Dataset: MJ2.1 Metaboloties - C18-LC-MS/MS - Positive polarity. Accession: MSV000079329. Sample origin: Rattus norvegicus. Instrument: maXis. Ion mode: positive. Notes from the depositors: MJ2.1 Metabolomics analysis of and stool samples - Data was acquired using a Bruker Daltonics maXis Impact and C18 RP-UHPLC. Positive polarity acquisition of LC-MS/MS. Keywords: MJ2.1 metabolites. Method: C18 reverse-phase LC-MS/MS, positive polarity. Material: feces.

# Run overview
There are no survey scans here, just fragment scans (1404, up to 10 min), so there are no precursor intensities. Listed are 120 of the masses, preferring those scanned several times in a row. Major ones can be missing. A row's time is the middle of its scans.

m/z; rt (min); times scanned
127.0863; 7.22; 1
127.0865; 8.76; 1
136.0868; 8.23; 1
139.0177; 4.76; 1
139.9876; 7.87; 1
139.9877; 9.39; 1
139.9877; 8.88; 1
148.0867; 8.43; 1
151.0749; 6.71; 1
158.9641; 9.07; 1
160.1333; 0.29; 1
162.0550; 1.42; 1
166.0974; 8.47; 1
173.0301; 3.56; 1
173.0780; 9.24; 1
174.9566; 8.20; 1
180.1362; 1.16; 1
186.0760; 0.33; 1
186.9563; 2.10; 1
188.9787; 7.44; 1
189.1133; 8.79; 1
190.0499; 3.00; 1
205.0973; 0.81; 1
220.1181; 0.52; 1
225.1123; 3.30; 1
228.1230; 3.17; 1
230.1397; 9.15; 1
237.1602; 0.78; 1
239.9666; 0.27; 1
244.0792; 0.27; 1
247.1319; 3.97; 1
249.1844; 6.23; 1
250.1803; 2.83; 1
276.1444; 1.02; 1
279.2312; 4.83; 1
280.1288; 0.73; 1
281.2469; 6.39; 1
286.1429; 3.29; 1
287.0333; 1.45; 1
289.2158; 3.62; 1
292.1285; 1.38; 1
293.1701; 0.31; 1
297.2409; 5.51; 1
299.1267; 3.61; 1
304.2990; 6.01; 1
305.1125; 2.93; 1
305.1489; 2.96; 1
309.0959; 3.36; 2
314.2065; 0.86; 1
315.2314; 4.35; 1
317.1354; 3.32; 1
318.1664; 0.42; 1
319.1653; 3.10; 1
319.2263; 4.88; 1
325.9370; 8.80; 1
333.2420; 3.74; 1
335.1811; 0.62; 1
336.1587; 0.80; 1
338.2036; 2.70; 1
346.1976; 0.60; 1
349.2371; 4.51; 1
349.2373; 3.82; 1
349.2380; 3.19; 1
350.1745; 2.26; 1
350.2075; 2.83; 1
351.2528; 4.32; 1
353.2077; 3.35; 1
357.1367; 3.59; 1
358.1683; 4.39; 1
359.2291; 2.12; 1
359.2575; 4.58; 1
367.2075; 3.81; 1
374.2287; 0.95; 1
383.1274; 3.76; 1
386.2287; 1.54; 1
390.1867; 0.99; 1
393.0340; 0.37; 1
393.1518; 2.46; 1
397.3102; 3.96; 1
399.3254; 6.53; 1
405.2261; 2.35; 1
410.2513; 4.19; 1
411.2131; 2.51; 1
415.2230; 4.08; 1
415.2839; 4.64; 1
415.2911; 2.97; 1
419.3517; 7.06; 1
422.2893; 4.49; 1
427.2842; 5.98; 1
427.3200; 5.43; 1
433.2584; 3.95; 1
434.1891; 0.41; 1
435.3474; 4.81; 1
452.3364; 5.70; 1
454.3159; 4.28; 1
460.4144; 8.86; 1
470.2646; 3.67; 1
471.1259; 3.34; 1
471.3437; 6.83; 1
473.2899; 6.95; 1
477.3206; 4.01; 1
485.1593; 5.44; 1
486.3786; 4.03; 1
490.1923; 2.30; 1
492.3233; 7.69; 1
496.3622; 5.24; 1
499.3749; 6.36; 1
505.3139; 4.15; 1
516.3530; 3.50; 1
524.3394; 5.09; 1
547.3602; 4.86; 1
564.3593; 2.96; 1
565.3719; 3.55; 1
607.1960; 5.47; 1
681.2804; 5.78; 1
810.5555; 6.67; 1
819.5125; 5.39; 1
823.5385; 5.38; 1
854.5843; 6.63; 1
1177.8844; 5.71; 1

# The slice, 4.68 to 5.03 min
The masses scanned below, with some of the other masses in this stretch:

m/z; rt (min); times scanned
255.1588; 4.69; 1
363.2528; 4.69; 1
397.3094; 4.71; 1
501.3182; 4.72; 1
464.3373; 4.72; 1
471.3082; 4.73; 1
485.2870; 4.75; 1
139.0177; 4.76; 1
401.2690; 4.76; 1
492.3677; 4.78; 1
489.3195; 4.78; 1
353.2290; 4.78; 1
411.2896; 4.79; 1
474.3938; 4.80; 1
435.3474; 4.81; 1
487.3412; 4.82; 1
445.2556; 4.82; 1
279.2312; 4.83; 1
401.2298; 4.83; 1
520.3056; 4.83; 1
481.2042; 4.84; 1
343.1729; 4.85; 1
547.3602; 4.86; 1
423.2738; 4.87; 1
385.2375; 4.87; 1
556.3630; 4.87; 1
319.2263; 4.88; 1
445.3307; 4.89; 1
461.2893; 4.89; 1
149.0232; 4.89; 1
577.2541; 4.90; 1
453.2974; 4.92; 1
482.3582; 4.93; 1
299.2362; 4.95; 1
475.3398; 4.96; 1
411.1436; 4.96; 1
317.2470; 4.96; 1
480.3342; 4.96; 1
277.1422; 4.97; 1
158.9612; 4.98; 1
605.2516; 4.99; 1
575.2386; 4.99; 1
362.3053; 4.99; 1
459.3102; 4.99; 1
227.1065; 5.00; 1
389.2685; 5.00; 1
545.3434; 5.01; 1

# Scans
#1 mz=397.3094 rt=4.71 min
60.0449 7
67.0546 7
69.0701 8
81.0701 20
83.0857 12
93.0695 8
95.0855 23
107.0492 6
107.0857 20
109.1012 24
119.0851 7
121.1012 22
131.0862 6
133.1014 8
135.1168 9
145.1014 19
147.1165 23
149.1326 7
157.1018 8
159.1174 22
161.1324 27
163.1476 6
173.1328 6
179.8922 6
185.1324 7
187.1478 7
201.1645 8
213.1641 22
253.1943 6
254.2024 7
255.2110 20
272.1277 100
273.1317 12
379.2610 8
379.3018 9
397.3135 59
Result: By mass alone: 173.1328 C13H17+, 163.1476 C12H19+, 161.1324 C12H17+, 159.1174 C12H15+, 157.1018 C12H13+, 149.1326 C11H17+, 147.1165 C11H15+, 145.1014 C11H13+, 135.1168 C10H15+, 133.1014 C10H13+, 131.0862 C10H11+, 121.1012 C9H13+, 119.0851 C9H11+, 109.1012 C8H13+, 107.0857 C8H11+, 107.0492 C7H7O+, 95.0855 C7H11+, 93.0695 C7H9+, 83.0857 C6H11+, 81.0701 C6H9+, 69.0701 C5H9+, 67.0546 C5H7+, 60.0449 C2H6NO+.

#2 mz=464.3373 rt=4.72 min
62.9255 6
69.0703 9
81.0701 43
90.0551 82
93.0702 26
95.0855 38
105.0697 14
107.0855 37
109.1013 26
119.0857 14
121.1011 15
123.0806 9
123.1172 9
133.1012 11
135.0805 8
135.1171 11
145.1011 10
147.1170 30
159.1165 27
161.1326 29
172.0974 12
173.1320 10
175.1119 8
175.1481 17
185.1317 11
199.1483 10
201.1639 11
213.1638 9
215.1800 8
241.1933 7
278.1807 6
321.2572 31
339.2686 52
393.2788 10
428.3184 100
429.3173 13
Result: The ion is C27H46NO5+. Estimated probability 1.00. Class: Steroids and steroid derivatives.
Peak formulas, by exact mass: 69.0703 C5H9+; 81.0701 C6H9+; 90.0551 C3H8NO2+; 93.0702 C7H9+; 95.0855 C7H11+; 105.0697 C8H9+; 107.0855 C8H11+; 109.1013 C8H13+; 119.0857 C9H11+; 121.1011 C9H13+; 123.0806 C8H11O+; 123.1172 C9H15+; 133.1012 C10H13+; 135.0805 C9H11O+; 135.1171 C10H15+; 145.1011 C11H13+; 147.1170 C11H15+; 159.1165 C12H15+; 161.1326 C12H17+; 172.0974 C8H14NO3+; 173.1320 C13H17+; 175.1119 C12H15O+; 175.1481 C13H19+; 185.1317 C14H17+; 199.1483 C15H19+; 201.1639 C15H21+; 213.1638 C16H21+; 215.1800 C16H23+; 321.2572 C24H33+; 339.2686 C24H35O+; 393.2788 C27H37O2+

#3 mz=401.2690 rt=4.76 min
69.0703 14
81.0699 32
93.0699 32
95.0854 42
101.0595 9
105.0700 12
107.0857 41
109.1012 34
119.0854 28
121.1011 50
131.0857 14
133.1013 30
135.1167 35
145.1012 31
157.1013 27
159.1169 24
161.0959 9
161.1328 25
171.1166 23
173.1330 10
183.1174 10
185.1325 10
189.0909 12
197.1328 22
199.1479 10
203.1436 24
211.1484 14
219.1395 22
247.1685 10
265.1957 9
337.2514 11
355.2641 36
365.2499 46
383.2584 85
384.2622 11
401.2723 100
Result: Losses from the precursor: H2O to 383.2584, CH2O2 to 355.2641. By mass alone: 173.1330 C13H17+, 171.1166 C13H15+, 161.1328 C12H17+, 159.1169 C12H15+, 157.1013 C12H13+, 145.1012 C11H13+, 135.1167 C10H15+, 133.1013 C10H13+, 131.0857 C10H11+, 121.1011 C9H13+, 119.0854 C9H11+, 109.1012 C8H13+, 107.0857 C8H11+, 105.0700 C8H9+, 95.0854 C7H11+, 93.0699 C7H9+, 81.0699 C6H9+, 69.0703 C5H9+.

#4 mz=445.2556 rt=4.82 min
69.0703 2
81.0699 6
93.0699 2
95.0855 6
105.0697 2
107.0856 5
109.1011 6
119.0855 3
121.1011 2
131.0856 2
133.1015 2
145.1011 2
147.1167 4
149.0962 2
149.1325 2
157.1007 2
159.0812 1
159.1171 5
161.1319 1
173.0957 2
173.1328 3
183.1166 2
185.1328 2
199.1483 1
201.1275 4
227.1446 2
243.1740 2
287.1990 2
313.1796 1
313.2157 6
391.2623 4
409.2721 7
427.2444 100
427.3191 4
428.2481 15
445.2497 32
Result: Likely formula C24H38O6 ([M+Na]+, ion C24H38NaO6+). Estimated probability 0.81.
Peak formulas, by exact mass: 81.0699 C6H9+; 95.0855 C7H11+; 107.0856 C8H11+; 109.1011 C8H13+; 147.1167 C11H15+; 159.1171 C12H15+; 201.1275 C14H17O+; 313.2157 C21H29O2+; 427.2444 C24H36NaO5+ (H2O lost)

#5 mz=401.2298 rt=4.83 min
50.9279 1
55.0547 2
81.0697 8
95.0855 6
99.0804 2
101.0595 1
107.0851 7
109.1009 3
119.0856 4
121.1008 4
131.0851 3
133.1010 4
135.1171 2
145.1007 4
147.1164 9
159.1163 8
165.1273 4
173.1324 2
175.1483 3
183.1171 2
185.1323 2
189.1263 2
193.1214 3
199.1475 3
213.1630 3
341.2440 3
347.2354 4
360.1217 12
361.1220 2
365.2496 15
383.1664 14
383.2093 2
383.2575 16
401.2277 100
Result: Tentative composition C22H34NaO5+. The call may need more than this one scan. Estimated probability 0.56.
Peak formulas, by exact mass: 55.0547 C4H7+; 81.0697 C6H9+; 95.0855 C7H11+; 99.0804 C6H11O+; 101.0595 C5H9O2+; 107.0851 C8H11+; 109.1009 C8H13+; 119.0856 C9H11+; 121.1008 C9H13+; 131.0851 C10H11+; 133.1010 C10H13+; 135.1171 C10H15+; 145.1007 C11H13+; 147.1164 C11H15+; 159.1163 C12H15+; 165.1273 C11H17O+; 173.1324 C13H17+; 175.1483 C13H19+; 183.1171 C14H15+; 185.1323 C14H17+; 193.1214 C12H17O2+; 199.1475 C15H19+; 213.1630 C16H21+; 401.2277 precursor

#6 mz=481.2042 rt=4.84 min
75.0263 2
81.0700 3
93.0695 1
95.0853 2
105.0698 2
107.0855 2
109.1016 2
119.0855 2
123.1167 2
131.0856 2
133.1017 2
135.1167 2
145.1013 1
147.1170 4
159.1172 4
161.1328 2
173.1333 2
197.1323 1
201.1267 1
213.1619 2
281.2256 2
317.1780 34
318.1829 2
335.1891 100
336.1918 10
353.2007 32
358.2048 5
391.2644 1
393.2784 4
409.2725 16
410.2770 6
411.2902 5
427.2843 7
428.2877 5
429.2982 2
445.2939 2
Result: Tentative composition C22H34NaO10+. The call may need more than this one scan.

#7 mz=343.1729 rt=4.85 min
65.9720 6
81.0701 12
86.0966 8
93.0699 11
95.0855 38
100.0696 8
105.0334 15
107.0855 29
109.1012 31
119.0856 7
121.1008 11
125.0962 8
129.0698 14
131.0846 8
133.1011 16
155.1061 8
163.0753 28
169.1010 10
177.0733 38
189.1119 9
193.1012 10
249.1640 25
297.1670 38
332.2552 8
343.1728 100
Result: Losses from the precursor: CH2O2 to 297.1670. By mass alone: 169.1010 C13H13+, 133.1011 C10H13+, 129.0698 C10H9+, 125.0962 C8H13O+, 121.1008 C9H13+, 119.0856 C9H11+, 109.1012 C8H13+, 107.0855 C8H11+, 95.0855 C7H11+, 93.0699 C7H9+, 86.0966 C5H12N+, 81.0701 C6H9+. Possible markers: 86.0966 (leucine or isoleucine immonium).

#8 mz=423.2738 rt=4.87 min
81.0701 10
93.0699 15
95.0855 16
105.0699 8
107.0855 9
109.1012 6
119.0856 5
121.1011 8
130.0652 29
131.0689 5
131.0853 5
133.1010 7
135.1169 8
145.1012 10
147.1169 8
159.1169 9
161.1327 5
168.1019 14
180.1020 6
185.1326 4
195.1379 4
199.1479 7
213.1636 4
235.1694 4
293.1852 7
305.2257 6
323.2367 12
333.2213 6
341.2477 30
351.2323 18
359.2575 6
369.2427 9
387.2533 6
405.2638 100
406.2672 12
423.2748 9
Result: Elutes with scan 4, and together they fit one molecule, C24H38O6, as [M+Na]+ there and [M+H]+ here. So this ion is probably C24H39O6+.
Peak formulas, by exact mass: 81.0701 C6H9+; 93.0699 C7H9+; 95.0855 C7H11+; 105.0699 C8H9+; 107.0855 C8H11+; 109.1012 C8H13+; 119.0856 C9H11+; 121.1011 C9H13+; 131.0853 C10H11+; 133.1010 C10H13+; 135.1169 C10H15+; 145.1012 C11H13+; 147.1169 C11H15+; 159.1169 C12H15+; 161.1327 C12H17+; 185.1326 C14H17+; 195.1379 C12H19O2+; 199.1479 C15H19+; 213.1636 C16H21+; 235.1694 C15H23O2+; 305.2257 C23H29+; 323.2367 C23H31O+; 333.2213 C24H29O+; 341.2477 C23H33O2+; 351.2323 C24H31O2+; 359.2575 C23H35O3+ (CH2O2 + H2O lost); 369.2427 C24H33O3+ (3 H2O lost); 387.2533 C24H35O4+ (2 H2O lost); 405.2638 C24H37O5+ (H2O lost); 423.2748 precursor

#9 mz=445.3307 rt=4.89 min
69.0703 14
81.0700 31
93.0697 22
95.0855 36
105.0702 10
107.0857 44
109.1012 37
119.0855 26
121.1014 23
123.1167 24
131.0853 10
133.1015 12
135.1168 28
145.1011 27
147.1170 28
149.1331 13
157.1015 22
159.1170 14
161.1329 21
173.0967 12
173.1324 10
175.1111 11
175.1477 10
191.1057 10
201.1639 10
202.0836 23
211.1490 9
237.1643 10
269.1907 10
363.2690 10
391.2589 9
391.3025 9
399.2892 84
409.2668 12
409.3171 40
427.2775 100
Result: Tentative composition C28H45O4+. Estimated probability 0.70.
Peak formulas, by exact mass: 69.0703 C5H9+; 81.0700 C6H9+; 93.0697 C7H9+; 95.0855 C7H11+; 105.0702 C8H9+; 107.0857 C8H11+; 109.1012 C8H13+; 119.0855 C9H11+; 121.1014 C9H13+; 123.1167 C9H15+; 131.0853 C10H11+; 133.1015 C10H13+; 135.1168 C10H15+; 145.1011 C11H13+; 147.1170 C11H15+; 149.1331 C11H17+; 157.1015 C12H13+; 159.1170 C12H15+; 161.1329 C12H17+; 173.0967 C12H13O+; 173.1324 C13H17+; 175.1111 C12H15O+; 175.1477 C13H19+; 201.1639 C15H21+; 211.1490 C16H19+; 237.1643 C18H21+; 269.1907 C19H25O+; 363.2690 C26H35O+; 399.2892 C26H39O3+ (C2H6O lost)

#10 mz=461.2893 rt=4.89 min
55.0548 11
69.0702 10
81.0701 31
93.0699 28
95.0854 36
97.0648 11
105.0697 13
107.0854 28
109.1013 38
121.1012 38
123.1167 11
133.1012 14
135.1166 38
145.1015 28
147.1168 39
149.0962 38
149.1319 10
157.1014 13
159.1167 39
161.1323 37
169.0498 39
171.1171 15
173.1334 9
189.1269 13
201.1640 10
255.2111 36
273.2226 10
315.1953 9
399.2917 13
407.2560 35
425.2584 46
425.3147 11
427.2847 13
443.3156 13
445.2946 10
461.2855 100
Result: By mass alone: 173.1334 C13H17+, 171.1171 C13H15+, 161.1323 C12H17+, 159.1167 C12H15+, 157.1014 C12H13+, 149.1319 C11H17+, 149.0962 C10H13O+, 147.1168 C11H15+, 145.1015 C11H13+, 135.1166 C10H15+, 133.1012 C10H13+, 123.1167 C9H15+, 121.1012 C9H13+, 109.1013 C8H13+, 107.0854 C8H11+, 105.0697 C8H9+, 97.0648 C6H9O+, 95.0854 C7H11+, 93.0699 C7H9+, 81.0701 C6H9+, 69.0702 C5H9+, 55.0548 C4H7+.

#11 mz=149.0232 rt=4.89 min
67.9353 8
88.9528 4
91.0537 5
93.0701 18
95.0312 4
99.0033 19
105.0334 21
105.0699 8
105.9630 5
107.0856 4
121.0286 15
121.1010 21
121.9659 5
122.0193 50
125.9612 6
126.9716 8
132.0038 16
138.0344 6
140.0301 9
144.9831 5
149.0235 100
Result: The ion is C8H5O3+. This scan alone may not settle the call.

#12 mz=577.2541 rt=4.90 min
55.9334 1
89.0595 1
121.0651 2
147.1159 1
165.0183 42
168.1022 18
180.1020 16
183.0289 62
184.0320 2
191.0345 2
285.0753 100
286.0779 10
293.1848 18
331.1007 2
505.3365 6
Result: Tentative formulas, best first: C32H37N2O8+, score 0.19.

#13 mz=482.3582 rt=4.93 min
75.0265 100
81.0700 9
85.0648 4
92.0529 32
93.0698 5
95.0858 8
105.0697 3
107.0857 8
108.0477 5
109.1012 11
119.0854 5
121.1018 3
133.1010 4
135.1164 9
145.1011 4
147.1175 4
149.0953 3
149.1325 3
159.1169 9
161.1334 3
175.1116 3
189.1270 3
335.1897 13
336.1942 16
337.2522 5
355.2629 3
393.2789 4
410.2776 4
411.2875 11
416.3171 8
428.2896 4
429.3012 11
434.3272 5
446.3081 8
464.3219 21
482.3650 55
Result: By mass alone: 159.1169 C12H15+, 135.1164 C10H15+, 119.0854 C9H11+, 109.1012 C8H13+, 107.0857 C8H11+, 95.0858 C7H11+, 81.0700 C6H9+.

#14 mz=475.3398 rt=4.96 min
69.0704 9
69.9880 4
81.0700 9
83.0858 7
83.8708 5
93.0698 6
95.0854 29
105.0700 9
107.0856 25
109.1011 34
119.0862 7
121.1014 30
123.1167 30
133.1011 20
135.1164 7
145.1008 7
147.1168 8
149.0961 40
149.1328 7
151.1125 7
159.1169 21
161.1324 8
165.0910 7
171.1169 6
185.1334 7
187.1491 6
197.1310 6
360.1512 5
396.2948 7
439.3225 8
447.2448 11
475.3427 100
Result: Tentative composition C29H47O5+. Estimated probability 0.76.
Peak formulas, by exact mass: 69.0704 C5H9+; 81.0700 C6H9+; 83.0858 C6H11+; 93.0698 C7H9+; 95.0854 C7H11+; 105.0700 C8H9+; 107.0856 C8H11+; 109.1011 C8H13+; 119.0862 C9H11+; 121.1014 C9H13+; 123.1167 C9H15+; 133.1011 C10H13+; 135.1164 C10H15+; 145.1008 C11H13+; 147.1168 C11H15+; 149.0961 C10H13O+; 149.1328 C11H17+; 151.1125 C10H15O+; 159.1169 C12H15+; 161.1324 C12H17+; 165.0910 C10H13O2+; 171.1169 C13H15+; 185.1334 C14H17+; 187.1491 C14H19+; 439.3225 C29H43O3+ (2 H2O lost); 475.3427 precursor

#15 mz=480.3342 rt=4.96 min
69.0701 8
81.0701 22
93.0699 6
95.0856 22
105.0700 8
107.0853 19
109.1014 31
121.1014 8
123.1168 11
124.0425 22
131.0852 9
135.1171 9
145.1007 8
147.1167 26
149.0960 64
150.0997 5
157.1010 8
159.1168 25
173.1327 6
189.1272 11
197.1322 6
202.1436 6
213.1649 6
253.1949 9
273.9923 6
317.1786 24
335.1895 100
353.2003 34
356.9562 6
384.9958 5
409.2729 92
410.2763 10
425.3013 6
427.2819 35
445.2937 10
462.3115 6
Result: Likely formula C27H42O6 ([M+NH4]+, ion C27H46NO6+). This scan alone may not settle the call. Estimated probability 0.79.
Peak formulas, by exact mass: 69.0701 C5H9+; 81.0701 C6H9+; 93.0699 C7H9+; 95.0856 C7H11+; 105.0700 C8H9+; 107.0853 C8H11+; 109.1014 C8H13+; 121.1014 C9H13+; 123.1168 C9H15+; 131.0852 C10H11+; 135.1171 C10H15+; 145.1007 C11H13+; 147.1167 C11H15+; 149.0960 C10H13O+; 157.1010 C12H13+; 159.1168 C12H15+; 173.1327 C13H17+; 189.1272 C13H17O+; 197.1322 C15H17+; 202.1436 C10H20NO3+; 253.1949 C19H25+; 409.2729 C27H37O3+; 445.2937 C27H41O5+ (H2O + NH3 lost)

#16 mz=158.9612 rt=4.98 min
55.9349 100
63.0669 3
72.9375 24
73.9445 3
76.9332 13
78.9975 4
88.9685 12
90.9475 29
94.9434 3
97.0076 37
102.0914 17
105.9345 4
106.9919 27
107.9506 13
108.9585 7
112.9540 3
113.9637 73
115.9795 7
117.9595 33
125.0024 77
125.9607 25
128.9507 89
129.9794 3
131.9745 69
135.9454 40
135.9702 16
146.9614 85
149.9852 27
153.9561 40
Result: Likely inorganic or metal-containing ion. Estimated probability 0.80.

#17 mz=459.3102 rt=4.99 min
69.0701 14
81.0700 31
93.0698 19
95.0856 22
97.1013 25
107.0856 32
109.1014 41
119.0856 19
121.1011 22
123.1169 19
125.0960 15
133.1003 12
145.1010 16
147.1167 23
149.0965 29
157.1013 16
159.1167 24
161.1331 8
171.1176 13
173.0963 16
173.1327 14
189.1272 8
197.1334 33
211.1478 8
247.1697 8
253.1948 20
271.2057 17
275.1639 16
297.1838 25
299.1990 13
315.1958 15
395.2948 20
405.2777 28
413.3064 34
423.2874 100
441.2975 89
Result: The ion is C28H43O5+. Estimated probability 0.98.
Peak formulas, by exact mass: 69.0701 C5H9+; 81.0700 C6H9+; 93.0698 C7H9+; 95.0856 C7H11+; 97.1013 C7H13+; 107.0856 C8H11+; 109.1014 C8H13+; 119.0856 C9H11+; 121.1011 C9H13+; 123.1169 C9H15+; 125.0960 C8H13O+; 133.1003 C10H13+; 145.1010 C11H13+; 147.1167 C11H15+; 149.0965 C10H13O+; 157.1013 C12H13+; 159.1167 C12H15+; 161.1331 C12H17+; 171.1176 C13H15+; 173.0963 C12H13O+; 173.1327 C13H17+; 189.1272 C13H17O+; 197.1334 C15H17+; 211.1478 C16H19+; 247.1697 C16H23O2+; 253.1948 C19H25+; 271.2057 C19H27O+; 275.1639 C17H23O3+; 297.1838 C20H25O2+; 315.1958 C20H27O3+; 395.2948 C27H39O2+ (CH2O2 + H2O lost); 405.2777 C28H37O2+ (3 H2O lost); 413.3064 C27H41O3+ (CH2O2 lost)

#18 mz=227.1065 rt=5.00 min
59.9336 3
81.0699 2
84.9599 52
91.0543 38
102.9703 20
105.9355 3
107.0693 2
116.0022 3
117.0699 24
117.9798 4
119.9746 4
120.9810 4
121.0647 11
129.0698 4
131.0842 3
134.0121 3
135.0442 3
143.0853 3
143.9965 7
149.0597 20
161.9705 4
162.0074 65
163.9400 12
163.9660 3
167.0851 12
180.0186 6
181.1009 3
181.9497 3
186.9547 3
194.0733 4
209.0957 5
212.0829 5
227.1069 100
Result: The ion is C15H15O2+.

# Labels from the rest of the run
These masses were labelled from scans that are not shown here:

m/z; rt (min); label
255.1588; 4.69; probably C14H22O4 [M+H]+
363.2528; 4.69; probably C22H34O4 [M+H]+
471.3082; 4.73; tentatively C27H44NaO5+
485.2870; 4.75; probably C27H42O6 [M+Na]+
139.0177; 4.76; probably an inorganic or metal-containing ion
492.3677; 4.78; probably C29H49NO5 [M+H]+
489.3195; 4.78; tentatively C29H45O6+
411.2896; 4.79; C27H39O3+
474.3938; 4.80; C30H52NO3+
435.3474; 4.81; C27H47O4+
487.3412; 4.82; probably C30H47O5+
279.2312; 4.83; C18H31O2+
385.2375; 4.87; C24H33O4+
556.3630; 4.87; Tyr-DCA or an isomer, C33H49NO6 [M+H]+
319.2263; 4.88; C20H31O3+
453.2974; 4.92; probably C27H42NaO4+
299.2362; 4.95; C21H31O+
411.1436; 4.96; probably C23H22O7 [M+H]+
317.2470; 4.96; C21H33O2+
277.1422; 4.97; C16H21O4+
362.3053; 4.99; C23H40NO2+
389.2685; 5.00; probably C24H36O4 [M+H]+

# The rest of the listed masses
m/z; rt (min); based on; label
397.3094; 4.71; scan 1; unknown
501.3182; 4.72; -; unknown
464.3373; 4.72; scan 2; C27H46NO5+
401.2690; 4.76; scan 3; unknown
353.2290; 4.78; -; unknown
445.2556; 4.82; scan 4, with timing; probably [M+Na]+ of the molecule that gives 423.2738 (C24H38O6)
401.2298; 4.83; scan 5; tentatively C22H34NaO5+
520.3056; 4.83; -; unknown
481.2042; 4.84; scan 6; tentatively C22H34NaO10+
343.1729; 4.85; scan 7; unknown
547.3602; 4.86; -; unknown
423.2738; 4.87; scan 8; probably C24H38O6 [M+H]+
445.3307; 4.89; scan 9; tentatively C28H45O4+
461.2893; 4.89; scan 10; unknown
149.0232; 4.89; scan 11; probably C8H5O3+
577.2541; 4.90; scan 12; unknown
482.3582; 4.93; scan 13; unknown
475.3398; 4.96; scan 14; tentatively C29H47O5+
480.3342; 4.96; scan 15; probably C27H42O6 [M+NH4]+
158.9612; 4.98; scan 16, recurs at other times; probably an inorganic or metal-containing ion (perhaps background, or a peak's tail)
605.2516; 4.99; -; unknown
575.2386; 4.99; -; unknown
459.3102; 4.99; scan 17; C28H43O5+
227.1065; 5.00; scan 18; probably C15H15O2+
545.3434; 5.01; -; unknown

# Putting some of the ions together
- At 4.87 min, 2 masses probably come from one molecule, C24H38O6: 423.2738 [M+H]+ and 445.2556 [M+Na]+.